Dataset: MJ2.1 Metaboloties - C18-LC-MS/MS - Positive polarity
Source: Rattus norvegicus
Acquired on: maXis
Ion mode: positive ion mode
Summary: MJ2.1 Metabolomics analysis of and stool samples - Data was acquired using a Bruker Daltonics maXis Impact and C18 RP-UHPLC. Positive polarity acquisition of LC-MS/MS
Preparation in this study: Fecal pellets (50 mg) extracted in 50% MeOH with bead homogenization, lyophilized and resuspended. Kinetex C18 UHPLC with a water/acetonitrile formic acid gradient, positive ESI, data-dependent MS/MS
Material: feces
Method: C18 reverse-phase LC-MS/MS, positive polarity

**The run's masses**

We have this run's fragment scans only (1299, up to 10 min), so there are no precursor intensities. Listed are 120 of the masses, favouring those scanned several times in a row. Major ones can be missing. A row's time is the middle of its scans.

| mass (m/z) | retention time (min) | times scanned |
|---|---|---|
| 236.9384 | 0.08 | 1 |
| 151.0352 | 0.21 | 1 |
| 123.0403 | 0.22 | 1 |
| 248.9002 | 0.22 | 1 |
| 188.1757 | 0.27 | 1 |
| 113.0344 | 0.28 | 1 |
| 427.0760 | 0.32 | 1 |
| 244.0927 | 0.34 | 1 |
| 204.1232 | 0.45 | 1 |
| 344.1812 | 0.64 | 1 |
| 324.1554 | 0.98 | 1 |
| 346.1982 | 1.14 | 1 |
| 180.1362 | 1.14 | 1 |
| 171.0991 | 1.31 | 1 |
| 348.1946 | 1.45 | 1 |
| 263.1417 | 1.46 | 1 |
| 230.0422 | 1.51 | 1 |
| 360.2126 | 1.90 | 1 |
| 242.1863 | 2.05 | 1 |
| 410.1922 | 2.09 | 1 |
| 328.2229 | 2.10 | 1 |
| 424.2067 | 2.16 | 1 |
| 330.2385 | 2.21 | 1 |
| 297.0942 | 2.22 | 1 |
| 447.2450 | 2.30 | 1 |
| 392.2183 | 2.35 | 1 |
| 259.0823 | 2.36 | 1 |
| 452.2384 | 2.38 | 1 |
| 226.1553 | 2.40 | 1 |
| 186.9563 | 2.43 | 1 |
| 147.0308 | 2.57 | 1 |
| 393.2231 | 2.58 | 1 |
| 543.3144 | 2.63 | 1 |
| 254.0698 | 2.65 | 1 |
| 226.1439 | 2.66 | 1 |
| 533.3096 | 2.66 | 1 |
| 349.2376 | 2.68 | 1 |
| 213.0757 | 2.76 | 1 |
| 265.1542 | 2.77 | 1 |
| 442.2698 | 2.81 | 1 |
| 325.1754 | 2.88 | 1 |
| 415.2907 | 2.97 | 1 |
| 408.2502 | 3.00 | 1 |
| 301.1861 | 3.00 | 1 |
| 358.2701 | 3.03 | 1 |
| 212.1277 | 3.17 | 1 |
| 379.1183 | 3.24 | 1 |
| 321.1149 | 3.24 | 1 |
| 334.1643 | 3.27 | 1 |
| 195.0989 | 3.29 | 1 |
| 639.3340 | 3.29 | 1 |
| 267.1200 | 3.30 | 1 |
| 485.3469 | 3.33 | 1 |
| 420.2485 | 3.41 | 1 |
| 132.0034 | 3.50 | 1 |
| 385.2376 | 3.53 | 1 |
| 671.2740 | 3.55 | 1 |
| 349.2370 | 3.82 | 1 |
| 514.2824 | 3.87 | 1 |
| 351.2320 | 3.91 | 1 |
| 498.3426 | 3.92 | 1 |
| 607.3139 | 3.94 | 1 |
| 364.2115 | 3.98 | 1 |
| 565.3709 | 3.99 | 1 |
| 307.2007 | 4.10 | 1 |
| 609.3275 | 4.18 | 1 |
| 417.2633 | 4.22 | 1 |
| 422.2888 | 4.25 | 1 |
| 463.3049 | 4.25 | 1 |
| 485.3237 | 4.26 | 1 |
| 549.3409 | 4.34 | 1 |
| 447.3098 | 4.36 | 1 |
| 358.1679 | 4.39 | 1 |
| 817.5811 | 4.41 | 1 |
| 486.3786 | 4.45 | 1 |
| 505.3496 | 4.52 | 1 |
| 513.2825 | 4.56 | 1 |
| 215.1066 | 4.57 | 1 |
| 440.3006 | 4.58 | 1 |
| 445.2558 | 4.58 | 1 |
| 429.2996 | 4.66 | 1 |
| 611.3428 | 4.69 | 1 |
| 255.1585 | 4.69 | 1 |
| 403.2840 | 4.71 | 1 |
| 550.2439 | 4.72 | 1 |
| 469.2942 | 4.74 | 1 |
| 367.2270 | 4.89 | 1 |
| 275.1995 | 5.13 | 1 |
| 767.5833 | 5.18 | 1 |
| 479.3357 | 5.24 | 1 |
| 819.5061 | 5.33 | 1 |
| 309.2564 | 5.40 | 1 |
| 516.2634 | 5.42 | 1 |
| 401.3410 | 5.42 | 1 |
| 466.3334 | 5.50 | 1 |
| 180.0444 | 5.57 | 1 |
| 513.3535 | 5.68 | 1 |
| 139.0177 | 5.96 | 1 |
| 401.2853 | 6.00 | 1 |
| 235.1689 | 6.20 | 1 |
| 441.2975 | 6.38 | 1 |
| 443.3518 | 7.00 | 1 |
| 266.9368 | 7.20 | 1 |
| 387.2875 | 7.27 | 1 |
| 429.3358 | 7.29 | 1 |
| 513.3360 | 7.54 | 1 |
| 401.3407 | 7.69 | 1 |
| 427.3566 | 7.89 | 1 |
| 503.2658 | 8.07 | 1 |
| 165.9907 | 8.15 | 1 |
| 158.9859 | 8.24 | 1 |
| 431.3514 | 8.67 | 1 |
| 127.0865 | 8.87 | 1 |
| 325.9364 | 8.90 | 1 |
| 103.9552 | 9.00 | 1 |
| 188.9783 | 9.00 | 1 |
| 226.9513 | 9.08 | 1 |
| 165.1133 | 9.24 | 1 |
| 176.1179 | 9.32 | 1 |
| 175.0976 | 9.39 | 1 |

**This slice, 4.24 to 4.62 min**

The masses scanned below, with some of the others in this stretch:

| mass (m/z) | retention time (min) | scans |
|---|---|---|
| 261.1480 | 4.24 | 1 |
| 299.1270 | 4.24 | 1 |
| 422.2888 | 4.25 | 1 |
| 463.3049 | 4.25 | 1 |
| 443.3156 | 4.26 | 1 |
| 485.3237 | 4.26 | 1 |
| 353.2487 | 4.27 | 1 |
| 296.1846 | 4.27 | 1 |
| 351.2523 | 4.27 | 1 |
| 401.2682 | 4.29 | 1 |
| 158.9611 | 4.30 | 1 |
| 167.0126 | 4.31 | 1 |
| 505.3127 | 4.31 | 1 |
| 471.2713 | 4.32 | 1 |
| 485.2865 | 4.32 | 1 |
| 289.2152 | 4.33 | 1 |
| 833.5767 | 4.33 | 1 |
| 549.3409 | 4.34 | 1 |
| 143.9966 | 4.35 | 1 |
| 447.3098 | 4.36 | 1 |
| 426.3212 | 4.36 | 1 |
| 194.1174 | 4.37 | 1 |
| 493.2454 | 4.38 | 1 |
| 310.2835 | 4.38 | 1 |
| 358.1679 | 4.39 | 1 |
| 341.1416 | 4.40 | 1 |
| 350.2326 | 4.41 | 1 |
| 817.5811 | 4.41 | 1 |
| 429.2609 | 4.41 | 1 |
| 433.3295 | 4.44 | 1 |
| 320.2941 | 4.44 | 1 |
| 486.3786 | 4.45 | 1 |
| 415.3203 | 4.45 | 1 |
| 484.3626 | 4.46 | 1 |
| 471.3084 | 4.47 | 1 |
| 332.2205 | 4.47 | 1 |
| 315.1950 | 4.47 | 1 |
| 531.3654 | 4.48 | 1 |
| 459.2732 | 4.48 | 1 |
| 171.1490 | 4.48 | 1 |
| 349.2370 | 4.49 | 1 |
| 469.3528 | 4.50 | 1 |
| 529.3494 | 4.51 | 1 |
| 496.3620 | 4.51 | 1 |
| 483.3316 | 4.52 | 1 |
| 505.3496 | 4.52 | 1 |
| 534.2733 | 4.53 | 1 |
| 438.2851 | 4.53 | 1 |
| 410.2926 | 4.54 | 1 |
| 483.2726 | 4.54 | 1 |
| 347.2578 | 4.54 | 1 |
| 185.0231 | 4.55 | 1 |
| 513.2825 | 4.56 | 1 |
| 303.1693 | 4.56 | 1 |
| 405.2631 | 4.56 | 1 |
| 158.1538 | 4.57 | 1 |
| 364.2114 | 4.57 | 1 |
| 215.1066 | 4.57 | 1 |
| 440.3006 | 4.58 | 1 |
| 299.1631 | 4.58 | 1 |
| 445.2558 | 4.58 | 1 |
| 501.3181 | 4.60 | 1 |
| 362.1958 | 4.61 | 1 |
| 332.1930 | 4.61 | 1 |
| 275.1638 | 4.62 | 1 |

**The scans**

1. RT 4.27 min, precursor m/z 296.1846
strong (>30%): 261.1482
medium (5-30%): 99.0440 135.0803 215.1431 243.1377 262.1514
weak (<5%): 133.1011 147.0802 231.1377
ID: Ion formula probably C16H26NO4+.
Peak assignments: 99.0440 C5H7O2+; 135.0803 C9H11O+; 147.0802 C10H11O+; 215.1431 C15H19O+; 243.1377 C16H19O2+ (2 H2O + NH3 lost); 261.1482 C16H21O3+ (H2O + NH3 lost)

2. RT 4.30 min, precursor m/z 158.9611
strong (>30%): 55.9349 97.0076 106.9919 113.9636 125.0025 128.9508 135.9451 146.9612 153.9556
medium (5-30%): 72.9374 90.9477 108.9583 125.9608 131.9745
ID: Likely inorganic or metal-containing ion.

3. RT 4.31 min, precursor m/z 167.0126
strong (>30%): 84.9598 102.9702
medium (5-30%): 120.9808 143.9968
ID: Likely inorganic or metal-containing ion.

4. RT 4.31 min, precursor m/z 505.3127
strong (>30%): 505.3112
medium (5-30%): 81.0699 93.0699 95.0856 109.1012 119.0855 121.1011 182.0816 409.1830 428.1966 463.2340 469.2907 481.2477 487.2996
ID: Ion formula probably C27H46NaO7+. A better scan would help confirm this.

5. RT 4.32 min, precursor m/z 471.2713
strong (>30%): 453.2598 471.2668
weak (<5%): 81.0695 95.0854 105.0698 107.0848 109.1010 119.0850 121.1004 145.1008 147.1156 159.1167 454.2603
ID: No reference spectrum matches. Formula candidates: C21H44O9P+ 0.66; C26H40NaO6+ 0.24; C23H39N2O8+ 0.10. Top candidate: [M+H]+ of C21H43O9P. Assuming C21H44O9P+: assigned ions: 453.2598 C21H42O8P+, 159.1167 C12H15+, 145.1008 C11H13+, 121.1004 C9H13+, 109.1010 C8H13+, 107.0848 C8H11+, 95.0854 C7H11+, 81.0695 C6H9+. Precursor loses H2O to 453.2598.

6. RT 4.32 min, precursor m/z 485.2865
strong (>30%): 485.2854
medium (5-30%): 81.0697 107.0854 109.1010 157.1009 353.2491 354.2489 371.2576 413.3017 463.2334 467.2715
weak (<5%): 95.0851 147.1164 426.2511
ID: C27H42NaO6+; most likely C27H42O6 as [M+Na]+. No structure assigned.
Peak assignments: 81.0697 C6H9+; 95.0851 C7H11+; 107.0854 C8H11+; 109.1010 C8H13+; 147.1164 C11H15+; 157.1009 C12H13+; 353.2491 C24H33O2+; 371.2576 C24H35O3+; 413.3017 C25H42NaO3+ (C2O3 lost); 485.2854 C27H42NaO6+ precursor

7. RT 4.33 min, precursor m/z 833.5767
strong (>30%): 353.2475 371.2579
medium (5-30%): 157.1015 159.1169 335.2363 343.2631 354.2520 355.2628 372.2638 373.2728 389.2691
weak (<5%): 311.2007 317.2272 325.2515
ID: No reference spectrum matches. No confident formula. Small ions: 159.1169 C12H15+, 157.1015 C12H13+.

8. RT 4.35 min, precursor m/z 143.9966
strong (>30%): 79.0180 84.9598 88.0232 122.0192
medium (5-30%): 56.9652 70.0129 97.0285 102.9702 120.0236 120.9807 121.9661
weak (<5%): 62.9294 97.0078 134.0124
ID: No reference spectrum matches. No confident formula. Small ions: 97.0285 C5H5O2+, 79.0180 C5H3O+.

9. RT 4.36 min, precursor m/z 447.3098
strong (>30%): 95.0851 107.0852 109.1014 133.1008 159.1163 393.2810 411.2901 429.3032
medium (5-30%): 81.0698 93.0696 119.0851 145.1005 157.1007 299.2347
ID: The ion is C27H43O5+.
Peak assignments: 81.0698 C6H9+; 93.0696 C7H9+; 95.0851 C7H11+; 107.0852 C8H11+; 109.1014 C8H13+; 119.0851 C9H11+; 133.1008 C10H13+; 145.1005 C11H13+; 157.1007 C12H13+; 159.1163 C12H15+; 411.2901 C27H39O3+ (2 H2O lost)

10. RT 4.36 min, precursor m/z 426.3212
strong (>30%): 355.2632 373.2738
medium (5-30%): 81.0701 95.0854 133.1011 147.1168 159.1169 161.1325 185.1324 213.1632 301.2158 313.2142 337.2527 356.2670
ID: [M+NH4]+ of C24H40O5, probably Muricholic acid, CC(CCC(=O)O)C1CCC2C3C(O)C(O)C4CC(O)CCC4(C)C3CCC12C.
Possible structures for C24H40O5 [M+NH4]+ (probability): Muricholic acid, CC(CCC(=O)O)C1CCC2C3C(O)C(O)C4CC(O)CCC4(C)C3CCC12C (0.72); CC(CCC(=O)O)C1CCC2C3C(O)CC4CC(O)CCC4(C)C3C(O)CC12C (0.05); none of these (0.23)
Peak assignments: 81.0701 C6H9+; 95.0854 C7H11+; 133.1011 C10H13+; 147.1168 C11H15+; 159.1169 C12H15+; 161.1325 C12H17+; 185.1324 C14H17+; 213.1632 C16H21+; 337.2527 C24H33O+; 355.2632 C24H35O2+; 373.2738 C24H37O3+ (2 H2O + NH3 lost)

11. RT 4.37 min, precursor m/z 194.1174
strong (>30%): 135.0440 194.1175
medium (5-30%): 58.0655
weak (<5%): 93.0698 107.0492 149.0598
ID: Tentatively (4-carboxyphenyl)methyl-trimethylazanium, C[N+](C)(C)Cc1ccc(C(=O)O)cc1 (C11H16NO2, [M]+).
Possible structures for C11H16NO2 [M]+ (probability): (4-carboxyphenyl)methyl-trimethylazanium, C[N+](C)(C)Cc1ccc(C(=O)O)cc1 (0.58); (3-carboxyphenyl)methyl-trimethylazanium, C[N+](C)(C)Cc1cccc(C(=O)O)c1 (0.06); none of these (0.36)
Peak assignments: 58.0655 C3H8N+; 93.0698 C7H9+; 135.0440 C8H7O2+ (C3H9N lost); 149.0598 C9H9O2+ (C2H7N lost); 194.1175 C11H16NO2+ precursor

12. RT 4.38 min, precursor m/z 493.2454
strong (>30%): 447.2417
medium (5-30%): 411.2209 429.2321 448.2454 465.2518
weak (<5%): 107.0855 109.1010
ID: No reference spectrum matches. No confident formula. Precursor loses CO to 465.2518, CH2O2 to 447.2417.

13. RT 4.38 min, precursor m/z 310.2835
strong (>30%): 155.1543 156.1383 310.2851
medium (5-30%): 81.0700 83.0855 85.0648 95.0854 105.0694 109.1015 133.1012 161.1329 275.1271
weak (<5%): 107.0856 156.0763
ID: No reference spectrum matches. No confident formula. Small ions: 156.1383 C9H18NO+, 155.1543 C9H19N2+, 109.1015 C8H13+, 107.0856 C8H11+, 105.0694 C8H9+, 95.0854 C7H11+, 85.0648 C5H9O+, 83.0855 C6H11+, 81.0700 C6H9+.

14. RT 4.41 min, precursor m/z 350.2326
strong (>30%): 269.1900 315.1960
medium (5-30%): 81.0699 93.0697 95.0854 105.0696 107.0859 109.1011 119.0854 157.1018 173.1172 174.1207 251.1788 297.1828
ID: C20H32NO4+; most likely C20H28O4 as [M+NH4]+. No structure assigned.
Peak assignments: 81.0699 C6H9+; 93.0697 C7H9+; 95.0854 C7H11+; 105.0696 C8H9+; 107.0859 C8H11+; 109.1011 C8H13+; 119.0854 C9H11+; 157.1018 C12H13+; 173.1172 C9H17O3+; 251.1788 C19H23+; 269.1900 C19H25O+; 315.1960 C20H27O3+ (H2O + NH3 lost)

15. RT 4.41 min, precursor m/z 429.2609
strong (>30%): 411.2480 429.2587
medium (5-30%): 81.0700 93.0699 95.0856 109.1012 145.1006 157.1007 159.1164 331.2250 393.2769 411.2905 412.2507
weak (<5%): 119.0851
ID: C24H38NaO5+; most likely C24H38O5 as [M+Na]+. No structure assigned.

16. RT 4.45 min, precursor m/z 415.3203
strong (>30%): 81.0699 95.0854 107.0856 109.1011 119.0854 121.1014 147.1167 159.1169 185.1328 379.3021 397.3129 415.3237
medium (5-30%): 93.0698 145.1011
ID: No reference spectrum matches. No confident formula. Small ions: 159.1169 C12H15+, 147.1167 C11H15+, 145.1011 C11H13+, 121.1014 C9H13+, 119.0854 C9H11+, 109.1011 C8H13+, 107.0856 C8H11+, 95.0854 C7H11+, 93.0698 C7H9+, 81.0699 C6H9+.

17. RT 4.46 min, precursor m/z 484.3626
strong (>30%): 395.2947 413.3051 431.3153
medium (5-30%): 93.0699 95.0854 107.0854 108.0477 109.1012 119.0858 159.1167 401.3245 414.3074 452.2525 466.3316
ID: C27H50NO6+; most likely C27H46O6 as [M+NH4]+. No structure assigned.
Possible structures for C27H46O6 [M+NH4]+ (probability): CC(CCC(O)C(C)C(=O)O)C1CCC2C3C(O)CC4CC(O)CCC4(C)C3CC(O)C12C (0.09); CC(CCCC(CO)C(=O)O)C1CCC2C3C(O)CC4CC(O)CCC4(C)C3CC(O)C12C (0.08); CC(CCCC(C)C1CCC2C3C(O)CC4CC(O)CC(O)C4(C)C3CC(O)C12C)C(=O)O (0.03); none of these (0.80)
Peak assignments: 93.0699 C7H9+; 95.0854 C7H11+; 107.0854 C8H11+; 109.1012 C8H13+; 119.0858 C9H11+; 159.1167 C12H15+; 395.2947 C27H39O2+; 401.3245 C23H45O5+ (C4H5NO lost); 413.3051 C27H41O3+; 431.3153 C27H43O4+ (2 H2O + NH3 lost)

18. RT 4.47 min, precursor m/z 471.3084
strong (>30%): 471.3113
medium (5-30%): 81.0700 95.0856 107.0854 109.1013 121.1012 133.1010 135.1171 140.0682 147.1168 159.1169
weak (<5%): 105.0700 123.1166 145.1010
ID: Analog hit: 5-(4-acetyloxy-3-hydroxy-2,5,5,8a-tetramethyl-3,4,4a,6,7,8-hexahydronaphthalen-1-yl)-3-methylpentanoic acid | CC(=O)OC1C(O)C(C)=C(CCC(C)CC(=O)O)C2(C)CCCC(C)(C)C12 | [M+Na]+ | delta +68.0626 | +C5H8. That gives C27H44O5 ([M+Na]+). The formula is firmer than the structure.
Peak assignments: 81.0700 C6H9+; 95.0856 C7H11+; 105.0700 C8H9+; 107.0854 C8H11+; 109.1013 C8H13+; 121.1012 C9H13+; 123.1166 C9H15+; 133.1010 C10H13+; 135.1171 C10H15+; 145.1010 C11H13+; 147.1168 C11H15+; 159.1169 C12H15+; 471.3113 C27H44NaO5+ precursor

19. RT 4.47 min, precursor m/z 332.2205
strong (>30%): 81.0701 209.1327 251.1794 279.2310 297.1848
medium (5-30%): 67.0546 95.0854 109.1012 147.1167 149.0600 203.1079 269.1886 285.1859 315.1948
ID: Ion formula probably C20H30NO3+.
Peak assignments: 67.0546 C5H7+; 81.0701 C6H9+; 95.0854 C7H11+; 109.1012 C8H13+; 147.1167 C11H15+; 149.0600 C9H9O2+; 251.1794 C19H23+; 285.1859 C19H25O2+ (CH5NO lost); 297.1848 C20H25O2+ (H2O + NH3 lost); 315.1948 C20H27O3+ (NH3 lost)

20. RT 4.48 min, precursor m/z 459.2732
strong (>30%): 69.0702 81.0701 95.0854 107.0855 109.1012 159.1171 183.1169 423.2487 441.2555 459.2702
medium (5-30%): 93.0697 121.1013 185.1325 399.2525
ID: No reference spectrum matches. No confident formula. Precursor loses C2H4O2 to 399.2525. Small ions: 159.1171 C12H15+, 121.1013 C9H13+, 109.1012 C8H13+, 107.0855 C8H11+, 95.0854 C7H11+, 93.0697 C7H9+, 81.0701 C6H9+, 69.0702 C5H9+.

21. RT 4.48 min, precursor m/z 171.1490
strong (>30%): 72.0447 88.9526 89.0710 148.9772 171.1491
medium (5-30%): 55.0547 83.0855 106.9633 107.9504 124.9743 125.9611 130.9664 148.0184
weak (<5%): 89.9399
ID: The ion is C9H19N2O+.

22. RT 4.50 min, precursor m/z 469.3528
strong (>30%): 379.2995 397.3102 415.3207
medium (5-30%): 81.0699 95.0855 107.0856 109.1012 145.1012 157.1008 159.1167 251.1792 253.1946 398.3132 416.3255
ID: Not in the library, but it fragments like 5beta-Bufol (CC(CCCC(C)(O)CO)C1CCC2C3C(O)CC4CC(O)CCC4(C)C3CC(O)C12C) offset by +15.9949 = +O. That gives C27H48O6 ([M+H]+). The scaffold is a hypothesis.
Peak assignments: 95.0855 C7H11+; 107.0856 C8H11+; 109.1012 C8H13+; 145.1012 C11H13+; 157.1008 C12H13+; 159.1167 C12H15+; 253.1946 C19H25+; 379.2995 C27H39O+; 397.3102 C27H41O2+; 415.3207 C27H43O3+ (3 H2O lost)

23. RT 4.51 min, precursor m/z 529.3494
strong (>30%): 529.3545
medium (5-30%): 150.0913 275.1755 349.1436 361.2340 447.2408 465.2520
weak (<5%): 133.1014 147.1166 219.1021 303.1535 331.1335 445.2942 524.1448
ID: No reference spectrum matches. No confident formula. Small ions: 150.0913 C9H12NO+, 147.1166 C11H15+, 133.1014 C10H13+.

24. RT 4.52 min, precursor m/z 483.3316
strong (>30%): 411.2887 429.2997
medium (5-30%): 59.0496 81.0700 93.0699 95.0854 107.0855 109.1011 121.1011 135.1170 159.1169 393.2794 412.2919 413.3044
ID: C27H47O7+; most likely C27H46O7 as [M+H]+. No structure assigned. Class: Steroids and steroid derivatives.
Peak assignments: 59.0496 C3H7O+; 81.0700 C6H9+; 93.0699 C7H9+; 95.0854 C7H11+; 107.0855 C8H11+; 109.1011 C8H13+; 121.1011 C9H13+; 135.1170 C10H15+; 159.1169 C12H15+; 393.2794 C27H37O2+; 411.2887 C27H39O3+; 429.2997 C27H41O4+ (3 H2O lost)

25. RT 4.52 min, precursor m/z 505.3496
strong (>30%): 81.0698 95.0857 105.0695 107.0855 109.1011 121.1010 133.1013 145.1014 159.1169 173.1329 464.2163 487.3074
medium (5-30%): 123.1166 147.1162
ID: Ion formula probably C30H49O6+. A better scan would help confirm this.
Peak assignments: 81.0698 C6H9+; 95.0857 C7H11+; 105.0695 C8H9+; 107.0855 C8H11+; 109.1011 C8H13+; 121.1010 C9H13+; 123.1166 C9H15+; 133.1013 C10H13+; 145.1014 C11H13+; 147.1162 C11H15+; 159.1169 C12H15+; 173.1329 C13H17+

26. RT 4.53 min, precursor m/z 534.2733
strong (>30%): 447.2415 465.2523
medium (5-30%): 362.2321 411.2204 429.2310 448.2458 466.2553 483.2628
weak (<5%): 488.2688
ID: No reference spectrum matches. Formula candidates: C25H44NO9S+ 0.40.

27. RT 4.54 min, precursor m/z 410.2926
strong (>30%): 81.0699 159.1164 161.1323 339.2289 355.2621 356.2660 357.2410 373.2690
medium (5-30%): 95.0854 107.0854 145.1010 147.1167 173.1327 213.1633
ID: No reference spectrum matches. No confident formula. Small ions: 173.1327 C13H17+, 161.1323 C12H17+, 159.1164 C12H15+, 147.1167 C11H15+, 145.1010 C11H13+, 107.0854 C8H11+, 95.0854 C7H11+, 81.0699 C6H9+.

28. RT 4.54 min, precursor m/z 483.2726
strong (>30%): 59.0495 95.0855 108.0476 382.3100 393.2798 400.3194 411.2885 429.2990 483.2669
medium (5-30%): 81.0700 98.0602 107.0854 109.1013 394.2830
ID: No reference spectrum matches. No confident formula. Small ions: 109.1013 C8H13+, 107.0854 C8H11+, 98.0602 C5H8NO+, 95.0855 C7H11+, 81.0700 C6H9+, 59.0495 C3H7O+.

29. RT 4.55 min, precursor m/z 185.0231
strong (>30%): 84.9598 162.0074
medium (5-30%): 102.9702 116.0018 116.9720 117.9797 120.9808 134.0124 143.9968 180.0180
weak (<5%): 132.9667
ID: Likely calcium adduct ion: CaC5H9N2O3+.

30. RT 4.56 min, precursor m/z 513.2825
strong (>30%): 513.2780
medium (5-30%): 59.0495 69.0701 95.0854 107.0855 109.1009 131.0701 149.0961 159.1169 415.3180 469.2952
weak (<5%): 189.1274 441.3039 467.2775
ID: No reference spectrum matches. Formula candidates: C30H41O7+ 0.33. Precursor loses CH2O2 to 467.2775. Small ions: 159.1169 C12H15+, 149.0961 C10H13O+, 131.0701 C6H11O3+, 109.1009 C8H13+, 107.0855 C8H11+, 95.0854 C7H11+, 69.0701 C5H9+, 59.0495 C3H7O+.

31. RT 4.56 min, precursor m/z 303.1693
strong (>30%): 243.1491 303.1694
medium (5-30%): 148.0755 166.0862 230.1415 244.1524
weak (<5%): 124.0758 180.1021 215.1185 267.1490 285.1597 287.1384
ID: [M+H]+ of C17H22N2O3; a weak lead is CCC1=C(C)C(=O)NC1=Cc1[nH]c(C)c(CCC(=O)O)c1C or something close to it. Class: Tetrapyrroles and derivatives.
Possible structures for C17H22N2O3 [M+H]+ (probability): CCC1=C(C)C(=O)NC1=Cc1[nH]c(C)c(CCC(=O)O)c1C (0.29); CCC1=C(CC)C(=Cc2[nH]cc(CCC(=O)O)c2C)NC1=O (0.05); CCC1=C(C)C(=O)NC1=Cc1cc(C)c(CCCC(=O)O)[nH]1 (0.04); none of these (0.62)
Peak assignments: 124.0758 C7H10NO+; 148.0755 C9H10NO+; 166.0862 C9H12NO2+; 243.1491 C15H19N2O+ (C2H4O2 lost); 285.1597 C17H21N2O2+ (H2O lost); 303.1694 C17H23N2O3+ precursor

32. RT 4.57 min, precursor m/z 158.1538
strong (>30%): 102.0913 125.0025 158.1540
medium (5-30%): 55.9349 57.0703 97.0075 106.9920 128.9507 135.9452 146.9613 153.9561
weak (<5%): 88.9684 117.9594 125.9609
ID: C9H20NO+; most likely C9H19NO as [M+H]+. No structure assigned.

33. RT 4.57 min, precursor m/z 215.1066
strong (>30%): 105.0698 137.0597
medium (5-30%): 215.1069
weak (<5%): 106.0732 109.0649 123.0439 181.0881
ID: The ion is C14H15O2+. Class: Stilbenes.
Peak assignments: 105.0698 C8H9+; 123.0439 C7H7O2+ (C7H8 lost); 137.0597 C8H9O2+ (C6H6 lost); 215.1069 C14H15O2+ precursor

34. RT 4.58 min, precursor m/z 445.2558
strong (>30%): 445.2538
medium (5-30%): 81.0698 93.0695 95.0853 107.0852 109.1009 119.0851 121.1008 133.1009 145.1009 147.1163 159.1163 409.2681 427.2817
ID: Ion formula probably C24H38NaO6+.
Peak assignments: 81.0698 C6H9+; 93.0695 C7H9+; 95.0853 C7H11+; 107.0852 C8H11+; 109.1009 C8H13+; 119.0851 C9H11+; 121.1008 C9H13+; 133.1009 C10H13+; 145.1009 C11H13+; 147.1163 C11H15+; 159.1163 C12H15+; 445.2538 C24H38NaO6+ precursor

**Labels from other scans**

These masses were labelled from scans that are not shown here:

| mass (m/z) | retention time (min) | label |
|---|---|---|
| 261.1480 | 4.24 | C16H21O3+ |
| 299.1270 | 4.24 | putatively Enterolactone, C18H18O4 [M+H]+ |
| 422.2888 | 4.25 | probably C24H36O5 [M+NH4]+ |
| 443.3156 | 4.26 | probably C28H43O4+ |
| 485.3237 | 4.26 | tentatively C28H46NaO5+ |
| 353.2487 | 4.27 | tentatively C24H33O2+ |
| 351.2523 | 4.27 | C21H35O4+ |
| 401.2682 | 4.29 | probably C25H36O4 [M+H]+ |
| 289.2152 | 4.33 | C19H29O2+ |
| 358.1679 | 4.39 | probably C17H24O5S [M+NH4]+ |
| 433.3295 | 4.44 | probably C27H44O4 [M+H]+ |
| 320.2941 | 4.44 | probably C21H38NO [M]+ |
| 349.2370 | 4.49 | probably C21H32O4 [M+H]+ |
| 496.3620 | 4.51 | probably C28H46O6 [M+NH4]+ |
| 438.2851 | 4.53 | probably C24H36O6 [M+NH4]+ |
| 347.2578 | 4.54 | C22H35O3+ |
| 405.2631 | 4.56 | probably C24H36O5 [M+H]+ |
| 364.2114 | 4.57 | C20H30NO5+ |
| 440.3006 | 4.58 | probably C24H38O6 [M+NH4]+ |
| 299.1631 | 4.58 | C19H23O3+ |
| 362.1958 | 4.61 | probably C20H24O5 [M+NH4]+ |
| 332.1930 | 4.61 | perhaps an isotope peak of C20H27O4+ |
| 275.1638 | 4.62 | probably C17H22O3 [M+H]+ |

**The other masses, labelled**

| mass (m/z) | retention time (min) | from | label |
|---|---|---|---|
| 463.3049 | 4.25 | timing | probably [M+H]+ of the molecule that gives 485.2865 (C27H42O6) |
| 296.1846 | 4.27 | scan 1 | tentatively C16H26NO4+ |
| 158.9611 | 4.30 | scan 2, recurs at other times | probably an inorganic or metal-containing ion (perhaps background, or a peak's tail) |
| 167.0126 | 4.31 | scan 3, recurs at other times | probably an inorganic or metal-containing ion (perhaps background, or a peak's tail) |
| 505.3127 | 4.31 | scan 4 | tentatively C27H46NaO7+ |
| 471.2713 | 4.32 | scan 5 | no label |
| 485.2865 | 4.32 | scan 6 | probably C27H42O6 [M+Na]+ |
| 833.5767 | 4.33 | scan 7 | no label |
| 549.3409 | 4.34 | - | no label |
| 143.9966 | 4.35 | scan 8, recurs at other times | no label (perhaps background, or a peak's tail) |
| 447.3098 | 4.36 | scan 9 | C27H43O5+ |
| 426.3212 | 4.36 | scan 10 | likely Muricholic acid, C24H40O5 [M+NH4]+ |
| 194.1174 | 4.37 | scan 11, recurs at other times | tentatively (4-carboxyphenyl)methyl-trimethylazanium, C11H16NO2 [M]+, usually a lab contaminant (perhaps background, or a peak's tail) |
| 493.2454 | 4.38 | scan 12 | no label |
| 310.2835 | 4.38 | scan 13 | no label |
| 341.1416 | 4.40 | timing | probably [M+H]+ of the molecule that gives 358.1679 (C17H24O5S) |
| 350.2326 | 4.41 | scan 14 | probably C20H28O4 [M+NH4]+ |
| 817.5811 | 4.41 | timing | probably [2M+H]+ of the molecule that gives 426.3212 (likely Muricholic acid) |
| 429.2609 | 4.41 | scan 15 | probably C24H38O5 [M+Na]+ |
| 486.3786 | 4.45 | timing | probably [M+NH4]+ of the molecule that gives 469.3528 (C27H48O6) |
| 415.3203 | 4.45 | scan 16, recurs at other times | no label (perhaps background, or a peak's tail) |
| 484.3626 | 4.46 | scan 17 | probably C27H46O6 [M+NH4]+ |
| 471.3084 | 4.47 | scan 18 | probably C27H44O5 [M+Na]+ |
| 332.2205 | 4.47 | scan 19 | tentatively C20H30NO3+ |
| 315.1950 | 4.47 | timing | probably [M+H-H2O]+ of the molecule that gives 350.2326 (C20H28O4) |
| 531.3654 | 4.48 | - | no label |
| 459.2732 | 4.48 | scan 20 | no label |
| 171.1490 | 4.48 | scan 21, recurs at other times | probably C9H19N2O+ (perhaps background, or a peak's tail) |
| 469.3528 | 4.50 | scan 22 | probably C27H48O6 [M+H]+ |
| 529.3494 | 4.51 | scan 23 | no label |
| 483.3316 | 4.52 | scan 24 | probably C27H46O7 [M+H]+ |
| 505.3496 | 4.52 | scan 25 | tentatively C30H49O6+ |
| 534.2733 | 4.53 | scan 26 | no label |
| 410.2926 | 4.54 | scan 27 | no label |
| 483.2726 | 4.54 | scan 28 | no label |
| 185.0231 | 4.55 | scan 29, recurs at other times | probably a calcium adduct ion (perhaps background, or a peak's tail) |
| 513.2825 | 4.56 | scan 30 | no label |
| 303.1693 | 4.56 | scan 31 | tentatively CCC1=C(C)C(=O)NC1=Cc1[nH]c(C)c(CCC(=O)O)c1C or an isomer, C17H22N2O3 [M+H]+ |
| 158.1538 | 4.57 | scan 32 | probably C9H19NO [M+H]+ |
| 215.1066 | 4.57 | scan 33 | C14H15O2+ |
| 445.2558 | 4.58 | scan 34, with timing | probably [M+Na]+ of the molecule that gives 440.3006 (C24H38O6) |
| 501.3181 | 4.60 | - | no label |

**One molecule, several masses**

- At 4.32 min, 2 masses probably come from one molecule, C27H42O6: 485.2865 [M+Na]+ and 463.3049 [M+H]+.
- At 4.36 min, 2 masses probably come from one molecule, likely Muricholic acid (C24H40O5): 426.3212 [M+NH4]+ and 817.5811 [2M+H]+.
- At 4.39 min, 2 masses probably come from one molecule, C17H24O5S: 358.1679 [M+NH4]+ and 341.1416 [M+H]+.
- At 4.41 min, 2 masses probably come from one molecule, C20H28O4: 350.2326 [M+NH4]+ and 315.1950 [M+H-H2O]+.
- At 4.50 min, 2 masses probably come from one molecule, C27H48O6: 469.3528 [M+H]+ and 486.3786 [M+NH4]+.
- At 4.58 min, 2 masses probably come from one molecule, C24H38O6: 440.3006 [M+NH4]+ and 445.2558 [M+Na]+.